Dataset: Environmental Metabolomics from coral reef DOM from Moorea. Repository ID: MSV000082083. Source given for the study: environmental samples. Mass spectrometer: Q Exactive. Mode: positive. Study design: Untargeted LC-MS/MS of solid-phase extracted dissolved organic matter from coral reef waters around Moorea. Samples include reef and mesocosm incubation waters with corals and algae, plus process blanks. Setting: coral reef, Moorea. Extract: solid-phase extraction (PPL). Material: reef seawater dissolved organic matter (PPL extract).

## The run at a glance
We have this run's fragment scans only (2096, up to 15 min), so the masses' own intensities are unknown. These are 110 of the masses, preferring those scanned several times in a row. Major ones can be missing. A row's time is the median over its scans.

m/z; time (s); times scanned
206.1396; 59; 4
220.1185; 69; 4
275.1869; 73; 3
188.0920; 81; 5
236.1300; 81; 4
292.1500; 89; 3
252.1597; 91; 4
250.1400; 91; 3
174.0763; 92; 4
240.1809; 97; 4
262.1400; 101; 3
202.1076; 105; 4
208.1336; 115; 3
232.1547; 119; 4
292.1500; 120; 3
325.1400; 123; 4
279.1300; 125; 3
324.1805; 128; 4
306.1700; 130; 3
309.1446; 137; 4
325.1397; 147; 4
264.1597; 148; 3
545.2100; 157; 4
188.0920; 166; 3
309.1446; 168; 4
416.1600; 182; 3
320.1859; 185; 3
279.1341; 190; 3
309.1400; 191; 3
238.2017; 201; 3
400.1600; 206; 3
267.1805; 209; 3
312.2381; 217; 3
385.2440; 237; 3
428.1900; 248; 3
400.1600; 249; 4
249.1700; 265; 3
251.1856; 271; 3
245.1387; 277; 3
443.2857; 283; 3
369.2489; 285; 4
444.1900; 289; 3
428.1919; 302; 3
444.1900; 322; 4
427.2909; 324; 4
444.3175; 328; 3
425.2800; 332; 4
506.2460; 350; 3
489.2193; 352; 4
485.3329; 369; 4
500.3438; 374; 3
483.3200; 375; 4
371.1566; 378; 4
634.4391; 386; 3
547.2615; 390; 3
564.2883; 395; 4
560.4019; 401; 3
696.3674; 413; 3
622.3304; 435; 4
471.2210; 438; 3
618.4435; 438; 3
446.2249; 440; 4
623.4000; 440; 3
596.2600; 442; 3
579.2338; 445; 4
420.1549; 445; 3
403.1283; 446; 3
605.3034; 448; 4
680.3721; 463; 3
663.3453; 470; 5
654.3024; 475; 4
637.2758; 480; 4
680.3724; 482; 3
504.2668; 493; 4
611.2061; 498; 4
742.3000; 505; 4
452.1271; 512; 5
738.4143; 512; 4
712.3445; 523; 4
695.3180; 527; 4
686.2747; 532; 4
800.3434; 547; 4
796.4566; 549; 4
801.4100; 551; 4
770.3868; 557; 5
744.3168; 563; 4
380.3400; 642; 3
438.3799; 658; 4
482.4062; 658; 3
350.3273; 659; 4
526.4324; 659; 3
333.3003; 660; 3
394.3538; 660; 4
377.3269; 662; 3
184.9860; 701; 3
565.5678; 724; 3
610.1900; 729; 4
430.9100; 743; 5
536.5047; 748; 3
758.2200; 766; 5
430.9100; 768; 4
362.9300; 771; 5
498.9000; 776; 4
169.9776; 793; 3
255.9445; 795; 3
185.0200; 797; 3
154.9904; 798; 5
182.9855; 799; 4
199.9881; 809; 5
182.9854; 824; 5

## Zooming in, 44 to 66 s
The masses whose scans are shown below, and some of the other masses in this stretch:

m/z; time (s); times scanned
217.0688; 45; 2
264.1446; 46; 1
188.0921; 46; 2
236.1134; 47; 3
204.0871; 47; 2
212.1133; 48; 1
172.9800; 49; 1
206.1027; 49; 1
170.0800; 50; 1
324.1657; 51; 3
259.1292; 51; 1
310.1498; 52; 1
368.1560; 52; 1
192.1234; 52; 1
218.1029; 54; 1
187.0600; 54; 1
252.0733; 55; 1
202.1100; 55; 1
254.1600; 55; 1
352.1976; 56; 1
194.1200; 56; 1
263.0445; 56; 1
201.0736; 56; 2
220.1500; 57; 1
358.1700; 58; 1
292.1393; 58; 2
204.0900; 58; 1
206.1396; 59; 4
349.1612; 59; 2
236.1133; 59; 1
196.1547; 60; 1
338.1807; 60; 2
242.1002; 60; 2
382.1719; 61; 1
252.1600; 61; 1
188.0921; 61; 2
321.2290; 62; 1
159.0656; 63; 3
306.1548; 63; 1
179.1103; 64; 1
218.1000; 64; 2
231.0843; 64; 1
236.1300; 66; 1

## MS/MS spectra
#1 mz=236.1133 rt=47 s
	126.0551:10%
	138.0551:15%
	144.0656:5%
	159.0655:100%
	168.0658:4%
Ion formula C9H18NO6+; adduct and structure open. Estimated probability 0.99.
Assigned peaks:
  126.0551 C6H8NO2+
  138.0551 C7H8NO2+
  144.0656 C6H10NO3+
  159.0655 C7H11O4+
  168.0658 C8H10NO3+

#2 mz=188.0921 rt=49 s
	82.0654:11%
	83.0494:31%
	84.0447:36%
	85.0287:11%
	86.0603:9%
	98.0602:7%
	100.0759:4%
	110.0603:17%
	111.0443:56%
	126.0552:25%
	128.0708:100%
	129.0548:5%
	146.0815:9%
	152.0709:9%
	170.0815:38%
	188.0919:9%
Ion formula C8H14NO4+; adduct and structure open. Estimated probability 1.00. Likely class: Organooxygen compounds.
Assigned peaks:
  82.0654 C5H8N+
  83.0494 C5H7O+
  84.0447 C4H6NO+
  85.0287 C4H5O2+
  86.0603 C4H8NO+
  98.0602 C5H8NO+
  100.0759 C5H10NO+
  110.0603 C6H8NO+
  111.0443 C6H7O2+
  126.0552 C6H8NO2+
  128.0708 C6H10NO2+
  129.0548 C6H9O3+
  146.0815 C6H12NO3+
  152.0709 C8H10NO2+
  170.0815 C8H12NO3+
  188.0919 C8H14NO4+ precursor

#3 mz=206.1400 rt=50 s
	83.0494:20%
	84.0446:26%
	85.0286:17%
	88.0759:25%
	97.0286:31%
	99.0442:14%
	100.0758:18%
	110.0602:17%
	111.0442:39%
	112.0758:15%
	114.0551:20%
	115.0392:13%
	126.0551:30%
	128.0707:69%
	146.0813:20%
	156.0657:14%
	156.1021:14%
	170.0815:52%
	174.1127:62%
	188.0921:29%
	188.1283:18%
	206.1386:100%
Ion formula C9H20NO4+; adduct and structure open. Estimated probability 1.00.
Assigned peaks:
  83.0494 C5H7O+
  84.0446 C4H6NO+
  85.0286 C4H5O2+
  88.0759 C4H10NO+
  97.0286 C5H5O2+
  99.0442 C5H7O2+
  100.0758 C5H10NO+
  110.0602 C6H8NO+
  111.0442 C6H7O2+
  112.0758 C6H10NO+
  126.0551 C6H8NO2+
  128.0707 C6H10NO2+
  146.0813 C6H12NO3+
  156.1021 C8H14NO2+
  174.1127 C8H16NO3+
  188.1283 C9H18NO3+
  206.1386 C9H20NO4+ precursor

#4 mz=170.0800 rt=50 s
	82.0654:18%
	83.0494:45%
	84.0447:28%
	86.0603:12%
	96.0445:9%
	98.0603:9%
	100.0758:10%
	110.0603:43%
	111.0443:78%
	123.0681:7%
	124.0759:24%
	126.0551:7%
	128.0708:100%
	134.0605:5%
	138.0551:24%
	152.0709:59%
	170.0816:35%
Ion formula C8H12NO3+; adduct and structure open. Estimated probability 0.92.
Assigned peaks:
  82.0654 C5H8N+
  83.0494 C5H7O+
  84.0447 C4H6NO+
  86.0603 C4H8NO+
  96.0445 C5H6NO+
  98.0603 C5H8NO+
  100.0758 C5H10NO+
  110.0603 C6H8NO+
  111.0443 C6H7O2+
  124.0759 C7H10NO+
  126.0551 C6H8NO2+
  128.0708 C6H10NO2+
  134.0605 C8H8NO+
  138.0551 C7H8NO2+
  152.0709 C8H10NO2+
  170.0816 C8H12NO3+ precursor

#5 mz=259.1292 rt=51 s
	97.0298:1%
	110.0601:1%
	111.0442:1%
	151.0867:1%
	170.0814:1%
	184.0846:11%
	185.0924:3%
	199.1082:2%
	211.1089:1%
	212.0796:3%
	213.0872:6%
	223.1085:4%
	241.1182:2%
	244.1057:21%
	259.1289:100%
Likely formula C11H18N2O5 ([M+H]+, ion C11H19N2O5+). Estimated probability 0.98.
Structure candidates for C11H18N2O5 [M+H]+, most likely first:
  0.29 aplysiapalythine C, CN=C1CC(O)(CO)CC(NCC(=O)O)=C1OC
  0.06 COC1=C(NC=C(O)CO)CC(O)(CO)CC1=N (in silico)
  0.65 none of these
Assigned peaks:
  110.0601 C6H8NO+
  111.0442 C6H7O2+
  151.0867 C8H11N2O+
  170.0814 C8H12NO3+
  184.0846 C8H12N2O3+•
  185.0924 C8H13N2O3+
  199.1082 C9H15N2O3+
  211.1089 C10H15N2O3+
  212.0796 C9H12N2O4+•
  213.0872 C9H13N2O4+
  223.1085 C11H15N2O3+
  241.1182 C11H17N2O4+
  244.1057 C10H16N2O5+•
  259.1289 C11H19N2O5+ precursor

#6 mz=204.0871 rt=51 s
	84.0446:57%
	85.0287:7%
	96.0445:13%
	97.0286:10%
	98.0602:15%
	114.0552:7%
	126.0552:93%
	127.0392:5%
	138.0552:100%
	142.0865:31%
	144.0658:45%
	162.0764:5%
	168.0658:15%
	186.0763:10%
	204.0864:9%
Ion formula C8H14NO5+; adduct and structure open. Estimated probability 1.00.
Assigned peaks:
  84.0446 C4H6NO+
  85.0287 C4H5O2+
  96.0445 C5H6NO+
  97.0286 C5H5O2+
  98.0602 C5H8NO+
  114.0552 C5H8NO2+
  126.0552 C6H8NO2+
  127.0392 C6H7O3+
  138.0552 C7H8NO2+
  142.0865 C7H12NO2+
  144.0658 C6H10NO3+
  162.0764 C6H12NO4+
  168.0658 C8H10NO3+
  186.0763 C8H12NO4+
  204.0864 C8H14NO5+ precursor

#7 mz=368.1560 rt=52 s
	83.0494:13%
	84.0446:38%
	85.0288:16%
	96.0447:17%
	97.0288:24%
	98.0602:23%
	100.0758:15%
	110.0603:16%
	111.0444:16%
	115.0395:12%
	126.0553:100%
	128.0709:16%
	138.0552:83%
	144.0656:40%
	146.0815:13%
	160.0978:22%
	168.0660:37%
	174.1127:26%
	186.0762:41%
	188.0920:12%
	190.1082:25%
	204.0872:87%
Likely formula C14H25NO10 ([M+H]+, ion C14H26NO10+). Estimated probability 0.94.
Assigned peaks:
  83.0494 C5H7O+
  84.0446 C4H6NO+
  85.0288 C4H5O2+
  96.0447 C5H6NO+
  97.0288 C5H5O2+
  98.0602 C5H8NO+
  100.0758 C5H10NO+
  110.0603 C6H8NO+
  111.0444 C6H7O2+
  115.0395 C5H7O3+
  126.0553 C6H8NO2+
  128.0709 C6H10NO2+
  138.0552 C7H8NO2+
  144.0656 C6H10NO3+
  146.0815 C6H12NO3+
  160.0978 C7H14NO3+
  168.0660 C8H10NO3+
  174.1127 C8H16NO3+
  186.0762 C8H12NO4+
  188.0920 C8H14NO4+
  190.1082 C8H16NO4+
  204.0872 C8H14NO5+

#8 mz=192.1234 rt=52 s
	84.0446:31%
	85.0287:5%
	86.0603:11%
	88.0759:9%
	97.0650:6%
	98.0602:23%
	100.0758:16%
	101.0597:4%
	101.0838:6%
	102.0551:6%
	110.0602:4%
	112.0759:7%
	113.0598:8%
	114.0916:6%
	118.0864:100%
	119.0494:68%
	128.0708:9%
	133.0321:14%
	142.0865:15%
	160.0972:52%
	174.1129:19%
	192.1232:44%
Ion formula C8H18NO4+; adduct and structure open. Estimated probability 1.00. Likely class: Organooxygen compounds.
Assigned peaks:
  84.0446 C4H6NO+
  85.0287 C4H5O2+
  86.0603 C4H8NO+
  88.0759 C4H10NO+
  97.0650 C6H9O+
  98.0602 C5H8NO+
  100.0758 C5H10NO+
  101.0597 C5H9O2+
  102.0551 C4H8NO2+
  110.0602 C6H8NO+
  112.0759 C6H10NO+
  113.0598 C6H9O2+
  114.0916 C6H12NO+
  118.0864 C5H12NO2+
  128.0708 C6H10NO2+
  142.0865 C7H12NO2+
  160.0972 C7H14NO3+
  174.1129 C8H16NO3+
  192.1232 C8H18NO4+ precursor

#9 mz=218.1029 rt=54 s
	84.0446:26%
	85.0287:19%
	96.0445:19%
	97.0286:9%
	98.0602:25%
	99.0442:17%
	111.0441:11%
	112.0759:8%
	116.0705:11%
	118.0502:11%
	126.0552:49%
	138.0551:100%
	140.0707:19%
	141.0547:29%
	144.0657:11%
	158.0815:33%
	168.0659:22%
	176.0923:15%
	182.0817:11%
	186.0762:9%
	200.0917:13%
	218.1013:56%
Ion formula C9H16NO5+; adduct and structure open. Estimated probability 1.00.
Assigned peaks:
  84.0446 C4H6NO+
  85.0287 C4H5O2+
  96.0445 C5H6NO+
  97.0286 C5H5O2+
  98.0602 C5H8NO+
  99.0442 C5H7O2+
  111.0441 C6H7O2+
  112.0759 C6H10NO+
  116.0705 C5H10NO2+
  118.0502 C4H8NO3+
  126.0552 C6H8NO2+
  138.0551 C7H8NO2+
  140.0707 C7H10NO2+
  141.0547 C7H9O3+
  144.0657 C6H10NO3+
  158.0815 C7H12NO3+
  168.0659 C8H10NO3+
  176.0923 C7H14NO4+
  182.0817 C9H12NO3+
  186.0762 C8H12NO4+
  200.0917 C9H14NO4+
  218.1013 C9H16NO5+ precursor

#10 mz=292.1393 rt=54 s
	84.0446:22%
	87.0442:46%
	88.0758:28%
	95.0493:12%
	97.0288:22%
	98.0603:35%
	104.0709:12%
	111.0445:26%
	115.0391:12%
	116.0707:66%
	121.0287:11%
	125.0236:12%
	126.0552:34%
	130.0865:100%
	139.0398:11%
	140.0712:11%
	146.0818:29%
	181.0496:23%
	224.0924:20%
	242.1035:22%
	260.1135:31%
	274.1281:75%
Ion formula C12H22NO7+; adduct and structure open. Estimated probability 0.99.
Assigned peaks:
  84.0446 C4H6NO+
  87.0442 C4H7O2+
  88.0758 C4H10NO+
  95.0493 C6H7O+
  97.0288 C5H5O2+
  98.0603 C5H8NO+
  104.0709 C4H10NO2+
  111.0445 C6H7O2+
  115.0391 C5H7O3+
  116.0707 C5H10NO2+
  121.0287 C7H5O2+
  125.0236 C6H5O3+
  126.0552 C6H8NO2+
  130.0865 C6H12NO2+
  139.0398 C7H7O3+
  140.0712 C7H10NO2+
  146.0818 C6H12NO3+
  181.0496 C9H9O4+
  224.0924 C11H14NO4+
  242.1035 C11H16NO5+
  260.1135 C11H18NO6+
  274.1281 C12H20NO6+

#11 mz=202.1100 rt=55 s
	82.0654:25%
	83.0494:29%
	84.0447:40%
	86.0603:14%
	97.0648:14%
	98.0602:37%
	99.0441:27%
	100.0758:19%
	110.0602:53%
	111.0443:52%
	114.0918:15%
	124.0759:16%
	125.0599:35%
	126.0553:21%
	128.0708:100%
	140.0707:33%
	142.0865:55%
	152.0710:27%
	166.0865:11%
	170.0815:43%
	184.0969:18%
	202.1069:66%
Ion formula C9H16NO4+; adduct and structure open. Estimated probability 0.92.
Assigned peaks:
  82.0654 C5H8N+
  83.0494 C5H7O+
  84.0447 C4H6NO+
  86.0603 C4H8NO+
  97.0648 C6H9O+
  98.0602 C5H8NO+
  99.0441 C5H7O2+
  100.0758 C5H10NO+
  110.0602 C6H8NO+
  111.0443 C6H7O2+
  114.0918 C6H12NO+
  124.0759 C7H10NO+
  125.0599 C7H9O2+
  126.0553 C6H8NO2+
  128.0708 C6H10NO2+
  140.0707 C7H10NO2+
  142.0865 C7H12NO2+
  152.0710 C8H10NO2+
  166.0865 C9H12NO2+
  170.0815 C8H12NO3+
  184.0969 C9H14NO3+
  202.1069 C9H16NO4+ precursor

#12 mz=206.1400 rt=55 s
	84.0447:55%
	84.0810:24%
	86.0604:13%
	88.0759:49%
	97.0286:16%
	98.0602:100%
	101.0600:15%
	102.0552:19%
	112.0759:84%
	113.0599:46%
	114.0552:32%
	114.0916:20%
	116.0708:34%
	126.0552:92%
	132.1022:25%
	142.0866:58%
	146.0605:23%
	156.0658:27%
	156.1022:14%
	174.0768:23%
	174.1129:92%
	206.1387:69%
Ion formula C9H20NO4+; adduct and structure open. Estimated probability 0.94.
Assigned peaks:
  84.0447 C4H6NO+
  84.0810 C5H10N+
  86.0604 C4H8NO+
  88.0759 C4H10NO+
  97.0286 C5H5O2+
  98.0602 C5H8NO+
  101.0600 C5H9O2+
  102.0552 C4H8NO2+
  112.0759 C6H10NO+
  113.0599 C6H9O2+
  114.0916 C6H12NO+
  116.0708 C5H10NO2+
  126.0552 C6H8NO2+
  132.1022 C6H14NO2+
  142.0866 C7H12NO2+
  156.1022 C8H14NO2+
  174.1129 C8H16NO3+
  206.1387 C9H20NO4+ precursor

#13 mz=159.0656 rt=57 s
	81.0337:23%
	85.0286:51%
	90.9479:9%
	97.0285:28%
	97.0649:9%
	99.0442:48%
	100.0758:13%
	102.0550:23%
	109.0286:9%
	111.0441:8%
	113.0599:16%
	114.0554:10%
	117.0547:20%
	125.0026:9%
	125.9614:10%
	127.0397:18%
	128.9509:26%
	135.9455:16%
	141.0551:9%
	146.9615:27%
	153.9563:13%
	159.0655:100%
Ion formula C7H11O4+; adduct and structure open. Estimated probability 1.00.
Assigned peaks:
  81.0337 C5H5O+
  85.0286 C4H5O2+
  97.0285 C5H5O2+
  97.0649 C6H9O+
  99.0442 C5H7O2+
  109.0286 C6H5O2+
  111.0441 C6H7O2+
  113.0599 C6H9O2+
  117.0547 C5H9O3+
  127.0397 C6H7O3+
  141.0551 C7H9O3+
  159.0655 C7H11O4+ precursor

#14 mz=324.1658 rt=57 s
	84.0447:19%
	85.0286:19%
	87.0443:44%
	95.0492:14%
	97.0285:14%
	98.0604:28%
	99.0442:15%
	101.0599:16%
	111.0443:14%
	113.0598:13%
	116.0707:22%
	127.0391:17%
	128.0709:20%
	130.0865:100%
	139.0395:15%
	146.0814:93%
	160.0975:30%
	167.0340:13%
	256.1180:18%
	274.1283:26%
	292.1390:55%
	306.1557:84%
Ion formula C13H26NO8+; adduct and structure open. Estimated probability 0.97.
Assigned peaks:
  84.0447 C4H6NO+
  85.0286 C4H5O2+
  87.0443 C4H7O2+
  95.0492 C6H7O+
  97.0285 C5H5O2+
  98.0604 C5H8NO+
  99.0442 C5H7O2+
  101.0599 C5H9O2+
  111.0443 C6H7O2+
  113.0598 C6H9O2+
  116.0707 C5H10NO2+
  127.0391 C6H7O3+
  128.0709 C6H10NO2+
  130.0865 C6H12NO2+
  139.0395 C7H7O3+
  146.0814 C6H12NO3+
  160.0975 C7H14NO3+
  167.0340 C8H7O4+
  256.1180 C12H18NO5+
  274.1283 C12H20NO6+
  292.1390 C12H22NO7+
  306.1557 C13H24NO7+

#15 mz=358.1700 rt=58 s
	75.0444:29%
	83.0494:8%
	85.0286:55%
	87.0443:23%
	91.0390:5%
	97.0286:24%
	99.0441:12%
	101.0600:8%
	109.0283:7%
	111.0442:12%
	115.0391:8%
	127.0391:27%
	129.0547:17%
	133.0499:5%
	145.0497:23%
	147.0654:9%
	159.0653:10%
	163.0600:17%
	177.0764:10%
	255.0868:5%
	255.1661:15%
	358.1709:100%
Likely formula C13H24O10 ([M+NH4]+, ion C13H28NO10+). Estimated probability 0.99. Likely class: Organooxygen compounds.
Assigned peaks:
  75.0444 C3H7O2+
  83.0494 C5H7O+
  85.0286 C4H5O2+
  87.0443 C4H7O2+
  91.0390 C3H7O3+
  97.0286 C5H5O2+
  99.0441 C5H7O2+
  101.0600 C5H9O2+
  109.0283 C6H5O2+
  111.0442 C6H7O2+
  115.0391 C5H7O3+
  127.0391 C6H7O3+
  129.0547 C6H9O3+
  133.0499 C5H9O4+
  145.0497 C6H9O4+
  147.0654 C6H11O4+
  159.0653 C7H11O4+
  163.0600 C6H11O5+
  177.0764 C7H13O5+
  255.0868 C12H15O6+
  358.1709 C13H28NO10+ precursor

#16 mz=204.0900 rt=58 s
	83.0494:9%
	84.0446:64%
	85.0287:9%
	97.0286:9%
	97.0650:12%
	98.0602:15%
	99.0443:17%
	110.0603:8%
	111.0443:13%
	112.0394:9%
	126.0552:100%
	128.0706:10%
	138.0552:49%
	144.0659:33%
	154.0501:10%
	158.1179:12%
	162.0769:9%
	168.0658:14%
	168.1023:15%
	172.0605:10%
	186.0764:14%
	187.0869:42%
Ion formula C8H14NO5+; adduct and structure open. Estimated probability 0.92.
Assigned peaks:
  83.0494 C5H7O+
  84.0446 C4H6NO+
  85.0287 C4H5O2+
  97.0286 C5H5O2+
  97.0650 C6H9O+
  98.0602 C5H8NO+
  99.0443 C5H7O2+
  110.0603 C6H8NO+
  111.0443 C6H7O2+
  112.0394 C5H6NO2+
  126.0552 C6H8NO2+
  128.0706 C6H10NO2+
  138.0552 C7H8NO2+
  144.0659 C6H10NO3+
  154.0501 C7H8NO3+
  162.0769 C6H12NO4+
  168.0658 C8H10NO3+
  172.0605 C7H10NO4+
  186.0764 C8H12NO4+

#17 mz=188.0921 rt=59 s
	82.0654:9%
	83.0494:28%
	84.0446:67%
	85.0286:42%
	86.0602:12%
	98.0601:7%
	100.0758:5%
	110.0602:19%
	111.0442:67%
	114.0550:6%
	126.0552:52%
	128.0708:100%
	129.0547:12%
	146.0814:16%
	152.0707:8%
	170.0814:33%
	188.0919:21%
Ion formula C8H14NO4+; adduct and structure open. Estimated probability 1.00. Likely class: Organooxygen compounds. Possibly formed in the source.
Assigned peaks:
  82.0654 C5H8N+
  83.0494 C5H7O+
  84.0446 C4H6NO+
  85.0286 C4H5O2+
  86.0602 C4H8NO+
  98.0601 C5H8NO+
  100.0758 C5H10NO+
  110.0602 C6H8NO+
  111.0442 C6H7O2+
  114.0550 C5H8NO2+
  126.0552 C6H8NO2+
  128.0708 C6H10NO2+
  129.0547 C6H9O3+
  146.0814 C6H12NO3+
  152.0707 C8H10NO2+
  170.0814 C8H12NO3+
  188.0919 C8H14NO4+ precursor

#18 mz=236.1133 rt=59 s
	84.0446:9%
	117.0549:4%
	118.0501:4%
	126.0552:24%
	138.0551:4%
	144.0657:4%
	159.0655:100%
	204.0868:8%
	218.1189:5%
Likely formula C9H17NO6 ([M+H]+, ion C9H18NO6+). Estimated probability 0.89.
Assigned peaks:
  84.0446 C4H6NO+
  117.0549 C5H9O3+
  118.0501 C4H8NO3+
  126.0552 C6H8NO2+
  138.0551 C7H8NO2+
  144.0657 C6H10NO3+
  159.0655 C7H11O4+
  204.0868 C8H14NO5+

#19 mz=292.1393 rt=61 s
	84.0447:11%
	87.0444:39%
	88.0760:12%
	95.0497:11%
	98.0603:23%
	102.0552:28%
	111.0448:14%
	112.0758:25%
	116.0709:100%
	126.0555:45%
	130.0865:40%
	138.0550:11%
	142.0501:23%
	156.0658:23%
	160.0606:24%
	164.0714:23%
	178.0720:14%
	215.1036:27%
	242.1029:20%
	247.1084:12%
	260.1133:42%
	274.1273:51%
Ion formula C12H22NO7+; adduct and structure open. Estimated probability 0.99.
Assigned peaks:
  84.0447 C4H6NO+
  87.0444 C4H7O2+
  88.0760 C4H10NO+
  95.0497 C6H7O+
  98.0603 C5H8NO+
  102.0552 C4H8NO2+
  111.0448 C6H7O2+
  112.0758 C6H10NO+
  116.0709 C5H10NO2+
  126.0555 C6H8NO2+
  130.0865 C6H12NO2+
  138.0550 C7H8NO2+
  142.0501 C6H8NO3+
  156.0658 C7H10NO3+
  160.0606 C6H10NO4+
  164.0714 C9H10NO2+
  178.0720 C6H12NO5+
  242.1029 C11H16NO5+
  260.1133 C11H18NO6+

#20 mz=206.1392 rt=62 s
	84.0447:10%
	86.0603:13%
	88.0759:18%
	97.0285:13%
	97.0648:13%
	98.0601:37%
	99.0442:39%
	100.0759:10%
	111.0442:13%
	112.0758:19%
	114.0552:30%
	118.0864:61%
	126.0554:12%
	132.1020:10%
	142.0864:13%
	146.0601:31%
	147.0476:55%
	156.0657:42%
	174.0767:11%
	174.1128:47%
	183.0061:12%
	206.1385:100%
Ion formula C9H20NO4+; adduct and structure open. Estimated probability 0.98.
Assigned peaks:
  84.0447 C4H6NO+
  86.0603 C4H8NO+
  88.0759 C4H10NO+
  97.0285 C5H5O2+
  97.0648 C6H9O+
  98.0601 C5H8NO+
  99.0442 C5H7O2+
  100.0759 C5H10NO+
  111.0442 C6H7O2+
  112.0758 C6H10NO+
  118.0864 C5H12NO2+
  126.0554 C6H8NO2+
  132.1020 C6H14NO2+
  142.0864 C7H12NO2+
  174.1128 C8H16NO3+
  206.1385 C9H20NO4+ precursor

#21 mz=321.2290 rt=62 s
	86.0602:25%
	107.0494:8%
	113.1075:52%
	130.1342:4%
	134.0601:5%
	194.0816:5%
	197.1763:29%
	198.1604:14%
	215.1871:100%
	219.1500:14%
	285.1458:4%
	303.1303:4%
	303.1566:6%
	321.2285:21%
Likely formula C17H28N4O2 ([M+H]+, ion C17H29N4O2+). Estimated probability 0.90.
Assigned peaks:
  86.0602 C4H8NO+
  107.0494 C7H7O+
  113.1075 C6H13N2+
  130.1342 C6H16N3+
  134.0601 C8H8NO+
  197.1763 C10H21N4+
  198.1604 C10H20N3O+
  215.1871 C10H23N4O+
  219.1500 C13H19N2O+
  321.2285 C17H29N4O2+ precursor

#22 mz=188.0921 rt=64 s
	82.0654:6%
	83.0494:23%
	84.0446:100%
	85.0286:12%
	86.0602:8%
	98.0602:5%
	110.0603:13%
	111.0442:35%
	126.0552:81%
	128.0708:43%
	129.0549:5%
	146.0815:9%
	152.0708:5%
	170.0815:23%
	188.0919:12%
Ion formula C8H14NO4+; adduct and structure open. Possibly formed in the source. Estimated probability 1.00.
Assigned peaks:
  82.0654 C5H8N+
  83.0494 C5H7O+
  84.0446 C4H6NO+
  85.0286 C4H5O2+
  86.0602 C4H8NO+
  98.0602 C5H8NO+
  110.0603 C6H8NO+
  111.0442 C6H7O2+
  126.0552 C6H8NO2+
  128.0708 C6H10NO2+
  129.0549 C6H9O3+
  146.0815 C6H12NO3+
  152.0708 C8H10NO2+
  170.0815 C8H12NO3+
  188.0919 C8H14NO4+ precursor

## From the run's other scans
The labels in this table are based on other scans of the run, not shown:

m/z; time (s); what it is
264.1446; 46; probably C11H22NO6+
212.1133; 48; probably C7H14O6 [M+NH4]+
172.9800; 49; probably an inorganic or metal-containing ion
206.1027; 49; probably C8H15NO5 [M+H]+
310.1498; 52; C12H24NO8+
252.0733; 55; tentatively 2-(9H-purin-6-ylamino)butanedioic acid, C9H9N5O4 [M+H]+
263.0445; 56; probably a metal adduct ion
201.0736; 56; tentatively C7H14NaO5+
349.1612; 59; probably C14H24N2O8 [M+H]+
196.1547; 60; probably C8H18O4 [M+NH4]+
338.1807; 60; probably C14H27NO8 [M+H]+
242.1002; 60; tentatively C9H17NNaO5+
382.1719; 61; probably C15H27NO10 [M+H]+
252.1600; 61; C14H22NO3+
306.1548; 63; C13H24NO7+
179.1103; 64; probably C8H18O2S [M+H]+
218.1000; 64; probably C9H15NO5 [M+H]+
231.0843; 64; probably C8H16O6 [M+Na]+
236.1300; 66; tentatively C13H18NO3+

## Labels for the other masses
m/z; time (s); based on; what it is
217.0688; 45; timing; probably [M+Na]+ of the molecule that gives 212.1133 (C7H14O6)
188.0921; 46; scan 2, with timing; probably [M+H-H2O]+ of the molecule that gives 206.1027 (C8H15NO5)
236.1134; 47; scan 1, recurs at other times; C9H18NO6+ (perhaps background, or a peak's tail)
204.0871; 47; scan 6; C8H14NO5+
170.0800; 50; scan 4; C8H12NO3+
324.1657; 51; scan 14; C13H26NO8+
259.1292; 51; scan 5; probably C11H18N2O5 [M+H]+
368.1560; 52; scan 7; probably C14H25NO10 [M+H]+
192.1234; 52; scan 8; C8H18NO4+
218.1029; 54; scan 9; C9H16NO5+
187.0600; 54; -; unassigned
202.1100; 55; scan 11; C9H16NO4+
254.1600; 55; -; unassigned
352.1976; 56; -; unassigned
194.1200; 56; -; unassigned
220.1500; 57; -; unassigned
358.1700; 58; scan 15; probably C13H24O10 [M+NH4]+
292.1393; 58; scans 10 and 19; C12H22NO7+
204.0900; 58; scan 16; C8H14NO5+
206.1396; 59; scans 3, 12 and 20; C9H20NO4+
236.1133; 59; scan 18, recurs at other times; probably C9H17NO6 [M+H]+ (perhaps background, or a peak's tail)
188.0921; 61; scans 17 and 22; C8H14NO4+
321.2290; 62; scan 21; probably C17H28N4O2 [M+H]+
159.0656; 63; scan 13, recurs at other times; C7H11O4+ (perhaps background, or a peak's tail)

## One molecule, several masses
- At 48 s, 2 masses probably come from one molecule, C7H14O6: 212.1133 [M+NH4]+ and 217.0688 [M+Na]+.
- At 49 s, 2 masses probably come from one molecule, C8H15NO5: 206.1027 [M+H]+ and 188.0921 [M+H-H2O]+.